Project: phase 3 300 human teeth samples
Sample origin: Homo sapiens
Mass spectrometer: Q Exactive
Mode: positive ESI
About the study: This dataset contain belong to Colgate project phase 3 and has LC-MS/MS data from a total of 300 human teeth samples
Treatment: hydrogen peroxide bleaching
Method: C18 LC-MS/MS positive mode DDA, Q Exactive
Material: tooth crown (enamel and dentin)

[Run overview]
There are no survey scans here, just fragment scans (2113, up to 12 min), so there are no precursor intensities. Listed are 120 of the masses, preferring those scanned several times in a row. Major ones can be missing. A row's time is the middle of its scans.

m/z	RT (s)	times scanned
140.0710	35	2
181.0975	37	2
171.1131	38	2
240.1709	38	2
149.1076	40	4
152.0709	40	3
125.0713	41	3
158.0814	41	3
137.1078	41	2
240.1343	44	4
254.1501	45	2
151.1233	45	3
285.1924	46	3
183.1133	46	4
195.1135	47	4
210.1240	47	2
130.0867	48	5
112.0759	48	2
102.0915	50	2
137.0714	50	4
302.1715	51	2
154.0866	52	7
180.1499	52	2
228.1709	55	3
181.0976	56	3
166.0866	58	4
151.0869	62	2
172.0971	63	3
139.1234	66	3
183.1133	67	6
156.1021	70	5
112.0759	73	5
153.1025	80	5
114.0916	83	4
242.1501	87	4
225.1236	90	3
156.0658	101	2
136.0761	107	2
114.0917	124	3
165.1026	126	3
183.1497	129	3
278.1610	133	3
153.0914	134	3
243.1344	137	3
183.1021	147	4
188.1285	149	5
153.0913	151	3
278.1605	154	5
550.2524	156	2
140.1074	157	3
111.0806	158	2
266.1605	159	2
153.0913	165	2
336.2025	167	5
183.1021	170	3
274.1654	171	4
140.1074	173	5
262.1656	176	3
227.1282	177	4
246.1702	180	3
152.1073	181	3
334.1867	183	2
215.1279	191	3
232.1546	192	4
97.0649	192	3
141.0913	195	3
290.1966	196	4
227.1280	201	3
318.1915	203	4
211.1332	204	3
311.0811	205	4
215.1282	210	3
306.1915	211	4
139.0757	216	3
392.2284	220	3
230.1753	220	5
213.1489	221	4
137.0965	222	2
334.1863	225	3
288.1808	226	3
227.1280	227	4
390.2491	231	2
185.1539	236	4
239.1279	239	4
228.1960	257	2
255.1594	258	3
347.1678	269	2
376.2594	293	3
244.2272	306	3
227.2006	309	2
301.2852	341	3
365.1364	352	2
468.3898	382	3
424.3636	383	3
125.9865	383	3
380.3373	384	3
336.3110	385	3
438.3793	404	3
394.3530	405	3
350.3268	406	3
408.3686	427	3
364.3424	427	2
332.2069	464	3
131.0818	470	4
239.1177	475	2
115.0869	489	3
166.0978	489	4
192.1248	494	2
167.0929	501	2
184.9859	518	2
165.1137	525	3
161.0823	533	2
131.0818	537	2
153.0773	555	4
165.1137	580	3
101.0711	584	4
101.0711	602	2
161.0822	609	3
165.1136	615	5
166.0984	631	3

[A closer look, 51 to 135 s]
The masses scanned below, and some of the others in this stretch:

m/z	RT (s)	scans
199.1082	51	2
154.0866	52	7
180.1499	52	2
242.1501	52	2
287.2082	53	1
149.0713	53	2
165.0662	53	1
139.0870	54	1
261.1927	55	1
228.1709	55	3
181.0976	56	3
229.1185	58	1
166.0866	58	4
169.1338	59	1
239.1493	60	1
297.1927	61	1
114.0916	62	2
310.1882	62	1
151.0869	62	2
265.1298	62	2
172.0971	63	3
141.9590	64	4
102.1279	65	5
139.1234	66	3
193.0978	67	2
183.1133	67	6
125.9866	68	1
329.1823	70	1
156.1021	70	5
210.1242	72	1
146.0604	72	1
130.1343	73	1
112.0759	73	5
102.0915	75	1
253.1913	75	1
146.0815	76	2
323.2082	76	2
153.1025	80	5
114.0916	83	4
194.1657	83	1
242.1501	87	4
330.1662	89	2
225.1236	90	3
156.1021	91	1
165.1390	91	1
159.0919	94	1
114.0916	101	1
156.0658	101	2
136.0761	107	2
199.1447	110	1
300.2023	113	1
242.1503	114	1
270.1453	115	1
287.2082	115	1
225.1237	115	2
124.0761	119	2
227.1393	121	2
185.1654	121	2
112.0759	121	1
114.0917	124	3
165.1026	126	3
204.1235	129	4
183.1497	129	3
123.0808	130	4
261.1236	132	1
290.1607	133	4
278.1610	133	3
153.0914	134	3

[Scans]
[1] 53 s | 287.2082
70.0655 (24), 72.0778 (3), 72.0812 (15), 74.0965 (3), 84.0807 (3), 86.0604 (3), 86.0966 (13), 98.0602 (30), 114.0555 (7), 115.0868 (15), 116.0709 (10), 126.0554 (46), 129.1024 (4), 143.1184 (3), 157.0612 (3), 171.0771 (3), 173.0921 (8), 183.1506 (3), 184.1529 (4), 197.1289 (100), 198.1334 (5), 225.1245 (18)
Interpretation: Tentative composition C13H27N4O3+.
Assigned peaks:
70.0655: C4H8N+
72.0812: C4H10N+
86.0966: C5H12N+
98.0602: C5H8NO+
114.0555: C5H8NO2+
115.0868: C5H11N2O+
116.0709: C5H10NO2+
126.0554: C6H8NO2+
129.1024: C6H13N2O+
173.0921: C7H13N2O3+
197.1289: C10H17N2O2+ (loss of C3H10N2O)

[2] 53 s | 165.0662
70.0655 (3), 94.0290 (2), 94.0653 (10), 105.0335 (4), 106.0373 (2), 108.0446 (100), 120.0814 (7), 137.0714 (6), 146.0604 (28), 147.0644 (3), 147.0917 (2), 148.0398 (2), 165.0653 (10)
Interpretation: Likely formula C8H8N2O2 ([M+H]+, ion C8H9N2O2+).
Assigned peaks:
94.0653: C6H8N+ (loss of C2HNO2)
108.0446: C6H6NO+ (loss of C2H3NO)
137.0714: C7H9N2O+ (loss of CO)
165.0653: C8H9N2O2+ (precursor)

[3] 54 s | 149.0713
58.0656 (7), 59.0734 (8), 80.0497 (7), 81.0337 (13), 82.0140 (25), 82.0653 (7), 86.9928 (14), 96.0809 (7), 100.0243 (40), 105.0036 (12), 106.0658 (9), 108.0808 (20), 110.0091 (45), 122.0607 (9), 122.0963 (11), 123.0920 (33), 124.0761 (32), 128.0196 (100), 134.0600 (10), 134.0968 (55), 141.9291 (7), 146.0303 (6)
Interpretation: Composition C8H9N2O+; not identified further. A better scan would help confirm this. Much of the strong signal is not assigned to this ion.

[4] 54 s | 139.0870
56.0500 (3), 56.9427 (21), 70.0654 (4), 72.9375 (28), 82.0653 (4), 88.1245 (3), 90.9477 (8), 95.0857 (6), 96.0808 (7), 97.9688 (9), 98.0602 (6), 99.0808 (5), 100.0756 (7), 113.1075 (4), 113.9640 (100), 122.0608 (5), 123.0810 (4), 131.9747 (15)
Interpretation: Composition C7H11N2O+; not identified further. A better scan would help confirm this. Much of the strong signal is not assigned to this ion.

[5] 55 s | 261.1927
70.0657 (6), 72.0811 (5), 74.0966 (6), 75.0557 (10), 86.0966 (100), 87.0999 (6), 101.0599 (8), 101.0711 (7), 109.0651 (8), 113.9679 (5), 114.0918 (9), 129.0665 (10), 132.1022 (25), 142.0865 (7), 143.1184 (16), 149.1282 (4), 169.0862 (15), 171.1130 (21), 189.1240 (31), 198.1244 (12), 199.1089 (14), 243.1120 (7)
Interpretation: Tentative composition C11H25N4O3+.
Assigned peaks:
70.0657: C4H8N+
72.0811: C4H10N+
74.0966: C4H12N+
75.0557: C2H7N2O+
86.0966: C5H12N+
101.0599: C5H9O2+
101.0711: C4H9N2O+
109.0651: C7H9O+
114.0918: C6H12NO+
129.0665: C5H9N2O2+
132.1022: C6H14NO2+
142.0865: C7H12NO2+
143.1184: C7H15N2O+
171.1130: C8H15N2O2+ (loss of C3H10N2O)
189.1240: C8H17N2O3+ (loss of C3H8N2)
198.1244: C9H16N3O2+

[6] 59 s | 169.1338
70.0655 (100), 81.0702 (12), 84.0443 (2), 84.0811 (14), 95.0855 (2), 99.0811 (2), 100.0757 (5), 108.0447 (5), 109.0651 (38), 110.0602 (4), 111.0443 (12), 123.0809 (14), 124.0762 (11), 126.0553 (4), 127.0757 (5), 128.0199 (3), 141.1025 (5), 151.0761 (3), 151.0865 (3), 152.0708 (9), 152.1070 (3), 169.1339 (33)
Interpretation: Likely formula C9H16N2O ([M+H]+, ion C9H17N2O+).
Assigned peaks:
70.0655: C4H8N+ (loss of C5H9NO)
81.0702: C6H9+ (loss of C3H8N2O)
84.0811: C5H10N+ (loss of C4H7NO)
100.0757: C5H10NO+ (loss of C4H7N)
109.0651: C7H9O+ (loss of C2H8N2)
110.0602: C6H8NO+ (loss of C3H9N)
123.0809: C8H11O+ (loss of CH6N2)
124.0762: C7H10NO+ (loss of C2H7N)
141.1025: C7H13N2O+ (loss of C2H4)
169.1339: C9H17N2O+ (precursor)

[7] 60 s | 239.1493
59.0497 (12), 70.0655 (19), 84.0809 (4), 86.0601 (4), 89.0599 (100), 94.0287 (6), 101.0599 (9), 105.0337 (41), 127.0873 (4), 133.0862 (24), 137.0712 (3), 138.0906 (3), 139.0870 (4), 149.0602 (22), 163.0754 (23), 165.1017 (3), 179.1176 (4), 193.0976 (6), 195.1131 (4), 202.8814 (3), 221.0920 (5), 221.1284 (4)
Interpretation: Fragments with one fitting formula: 133.0862 C6H13O3+, 94.0287 C5H4NO+, 89.0599 C4H9O2+, 70.0655 C4H8N+, 59.0497 C3H7O+. Commonly read as 133.0862 (polyethylene glycol unit), 89.0599 (polyethylene glycol unit), 70.0655 (proline immonium), though other structures fit.

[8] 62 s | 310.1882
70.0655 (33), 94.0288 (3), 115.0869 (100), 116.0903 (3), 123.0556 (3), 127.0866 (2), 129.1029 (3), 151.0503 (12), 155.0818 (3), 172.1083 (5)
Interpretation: Formula candidates: C14H24N5O3+ 0.62. Top candidate: [M+H]+ of C14H23N5O3. Assuming C14H24N5O3+: assigned product ions: 172.1083 C7H14N3O2+, 151.0503 C7H7N2O2+, 115.0869 C5H11N2O+, 70.0655 C4H8N+.

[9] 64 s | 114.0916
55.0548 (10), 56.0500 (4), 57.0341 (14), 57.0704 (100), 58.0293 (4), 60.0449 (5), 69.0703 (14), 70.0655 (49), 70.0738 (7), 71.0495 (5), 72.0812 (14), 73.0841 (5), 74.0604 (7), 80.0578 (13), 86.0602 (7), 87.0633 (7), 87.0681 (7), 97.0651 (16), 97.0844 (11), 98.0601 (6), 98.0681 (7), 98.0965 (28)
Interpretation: Likely formula C6H11NO ([M+H]+, ion C6H12NO+).
Assigned peaks:
55.0548: C4H7+ (loss of C2H5NO)
56.0500: C3H6N+ (loss of C3H6O)
57.0341: C3H5O+ (loss of C3H7N)
57.0704: C4H9+ (loss of C2H3NO)
58.0293: C2H4NO+ (loss of C4H8)
60.0449: C2H6NO+ (loss of C4H6)
69.0703: C5H9+ (loss of CH3NO)
70.0655: C4H8N+ (loss of C2H4O)
71.0495: C4H7O+ (loss of C2H5N)
72.0812: C4H10N+ (loss of C2H2O)
74.0604: C3H8NO+ (loss of C3H4)
86.0602: C4H8NO+ (loss of C2H4)
97.0651: C6H9O+ (loss of NH3)
98.0601: C5H8NO+ (loss of CH4)

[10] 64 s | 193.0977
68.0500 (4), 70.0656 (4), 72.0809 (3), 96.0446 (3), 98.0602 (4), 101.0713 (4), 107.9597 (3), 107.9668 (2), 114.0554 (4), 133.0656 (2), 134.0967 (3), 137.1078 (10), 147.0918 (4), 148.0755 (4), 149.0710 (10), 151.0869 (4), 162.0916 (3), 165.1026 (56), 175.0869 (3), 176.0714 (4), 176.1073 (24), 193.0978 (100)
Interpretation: Tentative composition C10H13N2O2+.
Chance of each structure:
O=C1C2CCCN2C(=O)C2=CCCN12 as [M+H]+ (in silico): 0.13
Pelopurin A, O=C1C2CCCN2C(=O)C2(O)CCCN12 as [M+H-H2O]+: 0.04
not listed: 0.83
Assigned peaks:
68.0500: C4H6N+
70.0656: C4H8N+
72.0809: C4H10N+
96.0446: C5H6NO+ (loss of C5H7NO)
98.0602: C5H8NO+ (loss of C5H5NO)
101.0713: C4H9N2O+ (loss of C6H4O)
114.0554: C5H8NO2+ (loss of C5H5N)
133.0656: C9H9O+ (loss of CH4N2O)
134.0967: C9H12N+ (loss of CHNO2)
137.1078: C8H13N2+ (loss of C2O2)
147.0918: C9H11N2+ (loss of CH2O2)
148.0755: C9H10NO+ (loss of CH3NO)
149.0710: C8H9N2O+ (loss of C2H4O)
151.0869: C8H11N2O+ (loss of C2H2O)
165.1026: C9H13N2O+ (loss of CO)
175.0869: C10H11N2O+ (loss of H2O)
176.0714: C10H10NO2+ (loss of NH3)
193.0978: C10H13N2O2+ (precursor)

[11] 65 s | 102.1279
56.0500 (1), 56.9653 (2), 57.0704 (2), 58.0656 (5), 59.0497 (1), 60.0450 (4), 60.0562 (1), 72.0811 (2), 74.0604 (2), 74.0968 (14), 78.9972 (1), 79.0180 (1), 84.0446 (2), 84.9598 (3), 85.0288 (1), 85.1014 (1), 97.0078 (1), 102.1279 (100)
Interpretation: Tentative composition C6H16N+. Likely class: Organonitrogen compounds.
Chance of each structure for C6H15N [M+H]+:
Triethylamine, CCN(CC)CC: 0.39
not listed: 0.61
Assigned peaks:
57.0704: C4H9+ (loss of C2H7N)
58.0656: C3H8N+ (loss of C3H8)
72.0811: C4H10N+ (loss of C2H6)
74.0968: C4H12N+ (loss of C2H4)
85.1014: C6H13+ (loss of NH3)
102.1279: C6H16N+ (precursor)

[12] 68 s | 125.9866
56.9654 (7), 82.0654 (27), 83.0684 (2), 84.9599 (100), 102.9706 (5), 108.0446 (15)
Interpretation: Likely calcium adduct ion: CaC3H4NO2+.

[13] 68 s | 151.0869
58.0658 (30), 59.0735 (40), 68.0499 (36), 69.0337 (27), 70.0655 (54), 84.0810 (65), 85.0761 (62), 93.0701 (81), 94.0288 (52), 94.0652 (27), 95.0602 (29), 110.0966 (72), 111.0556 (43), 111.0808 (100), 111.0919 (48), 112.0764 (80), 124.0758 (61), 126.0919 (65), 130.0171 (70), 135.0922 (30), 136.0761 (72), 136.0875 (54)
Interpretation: Tentative composition C8H11N2O+.
Chance of each structure for C8H10N2O [M+H]+:
3-methyl-2,3-dihydro-1H-pyrrolo[1,2-b]pyridazin-4-one, CC1CNn2cccc2C1=O: 0.18
2-(3-ethyl-2-oxo-3H-pyrrol-1-yl)acetonitrile, CCC1C=CN(CC#N)C1=O: 0.07
5,7-dimethyl-4H-[1,2]oxazolo[4,5-c]pyridine, CC1=CN(C)Cc2cnoc21: 0.04
not listed: 0.71
Assigned peaks:
58.0658: C3H8N+ (loss of C5H3NO)
68.0499: C4H6N+ (loss of C4H5NO)
69.0337: C4H5O+ (loss of C4H6N2)
70.0655: C4H8N+ (loss of C4H3NO)
84.0810: C5H10N+ (loss of C3HNO)
85.0761: C4H9N2+ (loss of C4H2O)
93.0701: C7H9+ (loss of CH2N2O)
94.0288: C5H4NO+ (loss of C3H7N)
94.0652: C6H8N+ (loss of C2H3NO)
95.0602: C5H7N2+ (loss of C3H4O)
111.0556: C5H7N2O+ (loss of C3H4)
111.0808: C7H11O+ (loss of CN2)
112.0764: C6H10NO+ (loss of C2HN)
124.0758: C7H10NO+ (loss of HCN)

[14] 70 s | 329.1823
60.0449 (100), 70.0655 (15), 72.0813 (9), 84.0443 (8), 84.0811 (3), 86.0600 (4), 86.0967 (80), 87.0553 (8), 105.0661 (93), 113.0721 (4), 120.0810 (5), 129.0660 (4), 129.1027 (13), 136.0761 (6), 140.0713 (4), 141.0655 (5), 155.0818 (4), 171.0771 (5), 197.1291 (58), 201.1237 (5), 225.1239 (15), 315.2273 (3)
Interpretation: Likely formula C14H24N4O5 ([M+H]+, ion C14H25N4O5+).
Chance of each structure for C14H24N4O5 [M+H]+:
CC(C)CC(NC(=O)C1CCC(=O)N1)C(=O)NC(CO)C(N)=O (in silico): 0.10
not listed: 0.90
Assigned peaks:
60.0449: C2H6NO+
70.0655: C4H8N+
72.0813: C4H10N+
84.0443: C4H6NO+
86.0967: C5H12N+
87.0553: C3H7N2O+
105.0661: C3H9N2O2+
120.0810: C8H10N+
129.1027: C6H13N2O+
136.0761: C8H10NO+
141.0655: C6H9N2O2+
155.0818: C7H11N2O2+
171.0771: C7H11N2O3+
197.1291: C10H17N2O2+
201.1237: C9H17N2O3+
225.1239: C11H17N2O3+

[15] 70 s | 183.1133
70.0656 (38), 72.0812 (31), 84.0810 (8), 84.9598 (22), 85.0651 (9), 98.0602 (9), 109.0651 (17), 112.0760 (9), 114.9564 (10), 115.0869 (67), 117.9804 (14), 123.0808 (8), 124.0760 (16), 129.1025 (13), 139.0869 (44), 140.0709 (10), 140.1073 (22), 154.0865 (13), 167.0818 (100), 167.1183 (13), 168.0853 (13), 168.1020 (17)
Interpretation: Likely formula C9H14N2O2 ([M+H]+, ion C9H15N2O2+). A better scan would help confirm this.
Assigned peaks:
70.0656: C4H8N+
72.0812: C4H10N+
84.0810: C5H10N+ (loss of C4H5NO2)
85.0651: C5H9O+ (loss of C4H6N2O)
98.0602: C5H8NO+ (loss of C4H7NO)
109.0651: C7H9O+ (loss of C2H6N2O)
112.0760: C6H10NO+ (loss of C3H5NO)
115.0869: C5H11N2O+ (loss of C4H4O)
123.0808: C8H11O+ (loss of CH4N2O)
124.0760: C7H10NO+ (loss of C2H5NO)
129.1025: C6H13N2O+ (loss of C3H2O)
139.0869: C7H11N2O+ (loss of C2H4O)
140.0709: C7H10NO2+ (loss of C2H5N)
140.1073: C8H14NO+ (loss of HNCO)
154.0865: C8H12NO2+ (loss of CH3N)
167.0818: C8H11N2O2+ (loss of CH4)

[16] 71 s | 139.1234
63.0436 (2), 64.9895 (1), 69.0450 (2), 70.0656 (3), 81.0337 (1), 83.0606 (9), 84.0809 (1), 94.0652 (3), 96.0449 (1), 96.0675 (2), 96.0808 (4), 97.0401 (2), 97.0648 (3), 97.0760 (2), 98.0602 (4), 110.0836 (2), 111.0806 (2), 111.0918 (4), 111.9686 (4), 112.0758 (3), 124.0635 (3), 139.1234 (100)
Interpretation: Likely formula C8H14N2 ([M+H]+, ion C8H15N2+).
Chance of each structure:
C4mim, CCCCn1cc[n+](C)c1 as [M]+: 0.15
5-(2-methylbutyl)-1H-imidazole, CCC(C)Cc1cnc[nH]1 as [M+H]+: 0.04
not listed: 0.81
Assigned peaks:
69.0450: C3H5N2+ (loss of C5H10)
70.0656: C4H8N+ (loss of C4H7N)
83.0606: C4H7N2+ (loss of C4H8)
84.0809: C5H10N+ (loss of C3H5N)
94.0652: C6H8N+ (loss of C2H7N)
96.0808: C6H10N+ (loss of C2H5N)
97.0760: C5H9N2+ (loss of C3H6)
111.0918: C6H11N2+ (loss of C2H4)
139.1234: C8H15N2+ (precursor)

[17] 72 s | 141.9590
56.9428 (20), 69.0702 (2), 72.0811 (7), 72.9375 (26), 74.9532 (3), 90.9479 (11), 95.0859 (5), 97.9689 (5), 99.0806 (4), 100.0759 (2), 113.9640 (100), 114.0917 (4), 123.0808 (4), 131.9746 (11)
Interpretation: Likely iron adduct ion: FeC3H4NO2+.

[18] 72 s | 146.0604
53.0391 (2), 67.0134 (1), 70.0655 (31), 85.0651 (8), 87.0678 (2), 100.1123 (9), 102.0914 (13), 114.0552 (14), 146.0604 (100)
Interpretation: Composition C9H8NO+; not identified further. A better scan would help confirm this.

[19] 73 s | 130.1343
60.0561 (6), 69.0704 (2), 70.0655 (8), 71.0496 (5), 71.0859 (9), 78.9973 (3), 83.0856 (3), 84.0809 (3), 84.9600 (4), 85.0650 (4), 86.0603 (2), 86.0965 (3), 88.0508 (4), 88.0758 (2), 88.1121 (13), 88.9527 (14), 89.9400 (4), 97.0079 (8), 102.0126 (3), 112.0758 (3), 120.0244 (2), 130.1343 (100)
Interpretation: Likely formula C6H15N3 ([M+H]+, ion C6H16N3+).

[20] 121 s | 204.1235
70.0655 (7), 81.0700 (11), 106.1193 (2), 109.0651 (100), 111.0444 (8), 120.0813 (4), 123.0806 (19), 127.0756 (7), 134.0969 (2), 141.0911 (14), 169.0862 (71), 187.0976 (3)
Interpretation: Composition C9H18NO4+; not identified further. Likely class: Lactones.
Assigned peaks:
81.0700: C6H9+
109.0651: C7H9O+
111.0444: C6H7O2+
123.0806: C8H11O+
127.0756: C7H11O2+ (loss of C2H7NO2)
141.0911: C8H13O2+ (loss of CH5NO2)
169.0862: C9H13O3+ (loss of H2O + NH3)

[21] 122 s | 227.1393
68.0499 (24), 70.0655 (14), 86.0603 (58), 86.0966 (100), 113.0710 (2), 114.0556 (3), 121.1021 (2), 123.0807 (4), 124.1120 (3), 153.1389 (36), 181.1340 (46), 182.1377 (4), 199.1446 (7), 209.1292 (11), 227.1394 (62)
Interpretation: Likely formula C11H18N2O3 ([M+H]+, ion C11H19N2O3+). Likely class: Carboxylic acids and derivatives.
Chance of each structure for C11H18N2O3 [M+H]+:
CC(C)CC1NC(=O)C2C(O)CCN2C1=O: 0.27
cyclo(L-Leu-L-4-Hyp), CC(C)CC1NC(=O)C2CC(O)CN2C1=O: 0.12
cyclo(2-Hydroxy-Pro-Leu), CC(C)CC1NC(=O)C2(O)CCCN2C1=O: 0.09
CCC(C)C1NC(=O)C2C(O)CCN2C1=O: 0.06
CC(C)CC1N=C(O)C2CCC(O)N2C1=O: 0.06
not listed: 0.40
Assigned peaks:
68.0499: C4H6N+
70.0655: C4H8N+
86.0603: C4H8NO+
86.0966: C5H12N+
153.1389: C9H17N2+ (loss of C2H2O3)
181.1340: C10H17N2O+ (loss of CH2O2)
199.1446: C10H19N2O2+ (loss of CO)
209.1292: C11H17N2O2+ (loss of H2O)
227.1394: C11H19N2O3+ (precursor)

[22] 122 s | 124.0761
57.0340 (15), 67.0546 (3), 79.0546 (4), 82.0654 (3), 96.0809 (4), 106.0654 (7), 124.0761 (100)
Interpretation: Composition C7H10NO+; not identified further.
Chance of each structure for C7H9NO [M+H]+:
2-Propionylpyrrole, CCC(=O)c1ccc[nH]1: 0.20
O=C1CCC2=C1NCC2 (in silico): 0.04
not listed: 0.76
Assigned peaks:
57.0340: C3H5O+ (loss of C4H5N)
67.0546: C5H7+ (loss of C2H3NO)
79.0546: C6H7+ (loss of CH3NO)
82.0654: C5H8N+ (loss of C2H2O)
96.0809: C6H10N+ (loss of CO)
106.0654: C7H8N+ (loss of H2O)
124.0761: C7H10NO+ (precursor)

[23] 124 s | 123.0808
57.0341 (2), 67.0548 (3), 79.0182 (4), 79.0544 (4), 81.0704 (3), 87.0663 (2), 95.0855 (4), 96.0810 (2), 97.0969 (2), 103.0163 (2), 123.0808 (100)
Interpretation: Composition C8H11O+; not identified further.
Assigned peaks:
57.0341: C3H5O+ (loss of C5H6)
67.0548: C5H7+ (loss of C3H4O)
79.0182: C5H3O+ (loss of C3H8)
79.0544: C6H7+ (loss of C2H4O)
81.0704: C6H9+ (loss of C2H2O)
95.0855: C7H11+ (loss of CO)
123.0808: C8H11O+ (precursor)

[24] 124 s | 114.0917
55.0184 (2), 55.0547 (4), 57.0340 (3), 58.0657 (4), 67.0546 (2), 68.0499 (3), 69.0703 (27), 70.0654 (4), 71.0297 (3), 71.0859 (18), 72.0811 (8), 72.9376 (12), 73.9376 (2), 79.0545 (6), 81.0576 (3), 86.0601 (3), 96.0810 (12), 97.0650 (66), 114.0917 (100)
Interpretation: Composition C6H12NO+; not identified further.
Assigned peaks:
55.0547: C4H7+ (loss of C2H5NO)
57.0340: C3H5O+ (loss of C3H7N)
58.0657: C3H8N+ (loss of C3H4O)
69.0703: C5H9+ (loss of CH3NO)
70.0654: C4H8N+ (loss of C2H4O)
71.0859: C5H11+ (loss of HNCO)
72.0811: C4H10N+ (loss of C2H2O)
79.0545: C6H7+ (loss of H2O + NH3)
86.0601: C4H8NO+ (loss of C2H4)
96.0810: C6H10N+ (loss of H2O)
97.0650: C6H9O+ (loss of NH3)
114.0917: C6H12NO+ (precursor)

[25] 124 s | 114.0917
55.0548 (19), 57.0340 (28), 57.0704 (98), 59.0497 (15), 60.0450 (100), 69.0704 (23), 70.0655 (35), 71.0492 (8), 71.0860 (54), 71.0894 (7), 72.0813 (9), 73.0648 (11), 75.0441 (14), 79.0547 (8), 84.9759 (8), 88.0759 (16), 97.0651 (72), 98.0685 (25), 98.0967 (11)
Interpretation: Composition C6H12NO+; not identified further.
Assigned peaks:
55.0548: C4H7+ (loss of C2H5NO)
57.0340: C3H5O+ (loss of C3H7N)
57.0704: C4H9+ (loss of C2H3NO)
59.0497: C3H7O+ (loss of C3H5N)
60.0450: C2H6NO+ (loss of C4H6)
69.0704: C5H9+ (loss of CH3NO)
70.0655: C4H8N+ (loss of C2H4O)
71.0492: C4H7O+ (loss of C2H5N)
71.0860: C5H11+ (loss of HNCO)
72.0813: C4H10N+ (loss of C2H2O)
73.0648: C4H9O+ (loss of C2H3N)
79.0547: C6H7+ (loss of H2O + NH3)
88.0759: C4H10NO+ (loss of C2H2)
97.0651: C6H9O+ (loss of NH3)

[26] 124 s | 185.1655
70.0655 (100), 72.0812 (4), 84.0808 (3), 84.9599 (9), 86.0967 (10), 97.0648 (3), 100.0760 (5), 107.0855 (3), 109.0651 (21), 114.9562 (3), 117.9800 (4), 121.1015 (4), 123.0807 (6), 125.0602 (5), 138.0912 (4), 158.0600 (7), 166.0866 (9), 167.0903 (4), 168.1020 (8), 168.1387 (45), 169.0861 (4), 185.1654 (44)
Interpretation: Composition C10H21N2O+; not identified further.
Assigned peaks:
70.0655: C4H8N+
86.0967: C5H12N+ (loss of C5H9NO)
100.0760: C5H10NO+ (loss of C5H11N)
168.1387: C10H18NO+ (loss of NH3)
185.1654: C10H21N2O+ (precursor)

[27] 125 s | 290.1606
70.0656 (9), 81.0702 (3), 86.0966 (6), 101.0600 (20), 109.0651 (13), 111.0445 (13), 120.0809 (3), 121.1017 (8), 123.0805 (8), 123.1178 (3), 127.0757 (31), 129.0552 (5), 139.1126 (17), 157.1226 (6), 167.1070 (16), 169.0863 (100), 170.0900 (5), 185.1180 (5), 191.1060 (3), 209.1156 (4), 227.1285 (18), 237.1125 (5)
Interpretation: Likely formula C13H20O6 ([M+NH4]+, ion C13H24NO6+).
Chance of each structure for C13H20O6 [M+NH4]+:
6,8-dioxotridecanedioic acid, O=C(O)CCCCC(=O)CC(=O)CCCCC(=O)O: 0.05
CCC1CC(=O)OC(C)CC(=O)OC(C)CC(=O)O1: 0.03
CC(C)(CC(=O)CC(=O)CC(C)(C)C(=O)O)C(=O)O (in silico): 0.03
not listed: 0.89
Assigned peaks:
101.0600: C5H9O2+
109.0651: C7H9O+
111.0445: C6H7O2+
121.1017: C9H13+
123.0805: C8H11O+
127.0757: C7H11O2+
129.0552: C6H9O3+
139.1126: C9H15O+
157.1226: C9H17O2+
167.1070: C10H15O2+
169.0863: C9H13O3+
185.1180: C10H17O3+
227.1285: C12H19O4+ (loss of CH5NO2)
237.1125: C13H17O4+ (loss of 2 H2O + NH3)

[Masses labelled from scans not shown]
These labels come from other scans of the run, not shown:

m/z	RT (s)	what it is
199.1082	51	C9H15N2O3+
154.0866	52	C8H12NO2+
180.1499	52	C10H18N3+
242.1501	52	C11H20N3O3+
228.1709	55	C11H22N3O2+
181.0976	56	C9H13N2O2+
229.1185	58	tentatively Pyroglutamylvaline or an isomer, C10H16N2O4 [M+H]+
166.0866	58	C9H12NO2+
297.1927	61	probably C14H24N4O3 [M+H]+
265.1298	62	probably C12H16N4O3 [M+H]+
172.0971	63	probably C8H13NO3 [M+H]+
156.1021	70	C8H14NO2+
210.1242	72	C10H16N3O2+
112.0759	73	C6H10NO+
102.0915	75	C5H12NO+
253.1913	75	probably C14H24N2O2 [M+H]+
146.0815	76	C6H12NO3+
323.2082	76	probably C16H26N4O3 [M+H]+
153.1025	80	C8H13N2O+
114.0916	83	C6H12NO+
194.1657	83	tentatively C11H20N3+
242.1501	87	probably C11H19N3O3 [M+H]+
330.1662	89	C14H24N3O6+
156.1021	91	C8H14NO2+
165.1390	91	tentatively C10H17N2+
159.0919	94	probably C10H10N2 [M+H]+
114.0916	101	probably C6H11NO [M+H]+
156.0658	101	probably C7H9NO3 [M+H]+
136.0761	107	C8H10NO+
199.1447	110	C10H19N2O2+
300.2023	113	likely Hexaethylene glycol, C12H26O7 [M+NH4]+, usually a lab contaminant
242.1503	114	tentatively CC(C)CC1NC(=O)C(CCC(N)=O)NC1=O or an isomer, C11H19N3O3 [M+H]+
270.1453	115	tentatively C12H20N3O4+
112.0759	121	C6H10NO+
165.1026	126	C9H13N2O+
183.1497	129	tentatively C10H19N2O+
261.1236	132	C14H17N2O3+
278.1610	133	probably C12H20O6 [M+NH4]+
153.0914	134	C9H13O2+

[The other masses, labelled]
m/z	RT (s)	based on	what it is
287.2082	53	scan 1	tentatively C13H27N4O3+
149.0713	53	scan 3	probably C8H9N2O+ (the spectrum may be mixed)
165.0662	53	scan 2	probably C8H8N2O2 [M+H]+
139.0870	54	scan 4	probably C7H11N2O+ (the spectrum may be mixed)
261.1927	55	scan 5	tentatively C11H25N4O3+
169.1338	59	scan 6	probably C9H16N2O [M+H]+
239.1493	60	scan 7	unassigned
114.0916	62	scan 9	probably C6H11NO [M+H]+
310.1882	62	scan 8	unassigned
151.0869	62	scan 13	tentatively C8H11N2O+
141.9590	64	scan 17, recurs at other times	probably an iron adduct ion (perhaps background, or a peak's tail)
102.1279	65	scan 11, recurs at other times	tentatively C6H16N+ (perhaps background, or a peak's tail)
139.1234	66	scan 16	probably C8H14N2 [M+H]+
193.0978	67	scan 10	tentatively C10H13N2O2+
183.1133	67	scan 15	probably C9H14N2O2 [M+H]+
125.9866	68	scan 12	probably a calcium adduct ion
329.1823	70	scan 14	probably C14H24N4O5 [M+H]+
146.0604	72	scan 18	probably C9H8NO+
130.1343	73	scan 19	probably C6H15N3 [M+H]+
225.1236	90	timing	probably [M+H-NH3]+ of the molecule that gives 242.1501 (C11H19N3O3)
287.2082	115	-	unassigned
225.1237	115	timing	probably [M+H-NH3]+ of the molecule that gives 242.1503 (tentatively CC(C)CC1NC(=O)C(CCC(N)=O)NC1=O or an isomer)
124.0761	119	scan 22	C7H10NO+
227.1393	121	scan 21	probably C11H18N2O3 [M+H]+
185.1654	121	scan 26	C10H21N2O+
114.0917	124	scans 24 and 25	C6H12NO+
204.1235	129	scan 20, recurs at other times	C9H18NO4+ (perhaps background, or a peak's tail)
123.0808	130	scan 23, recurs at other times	C8H11O+ (perhaps background, or a peak's tail)
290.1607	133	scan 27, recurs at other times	probably C13H20O6 [M+NH4]+ (perhaps background, or a peak's tail)

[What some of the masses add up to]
- At 87 s, 2 masses probably come from one molecule, C11H19N3O3: 242.1501 [M+H]+ and 225.1236 [M+H-NH3]+.
- At 114 s, 2 masses probably come from one molecule, tentatively CC(C)CC1NC(=O)C(CCC(N)=O)NC1=O or an isomer (C11H19N3O3): 242.1503 [M+H]+ and 225.1237 [M+H-NH3]+.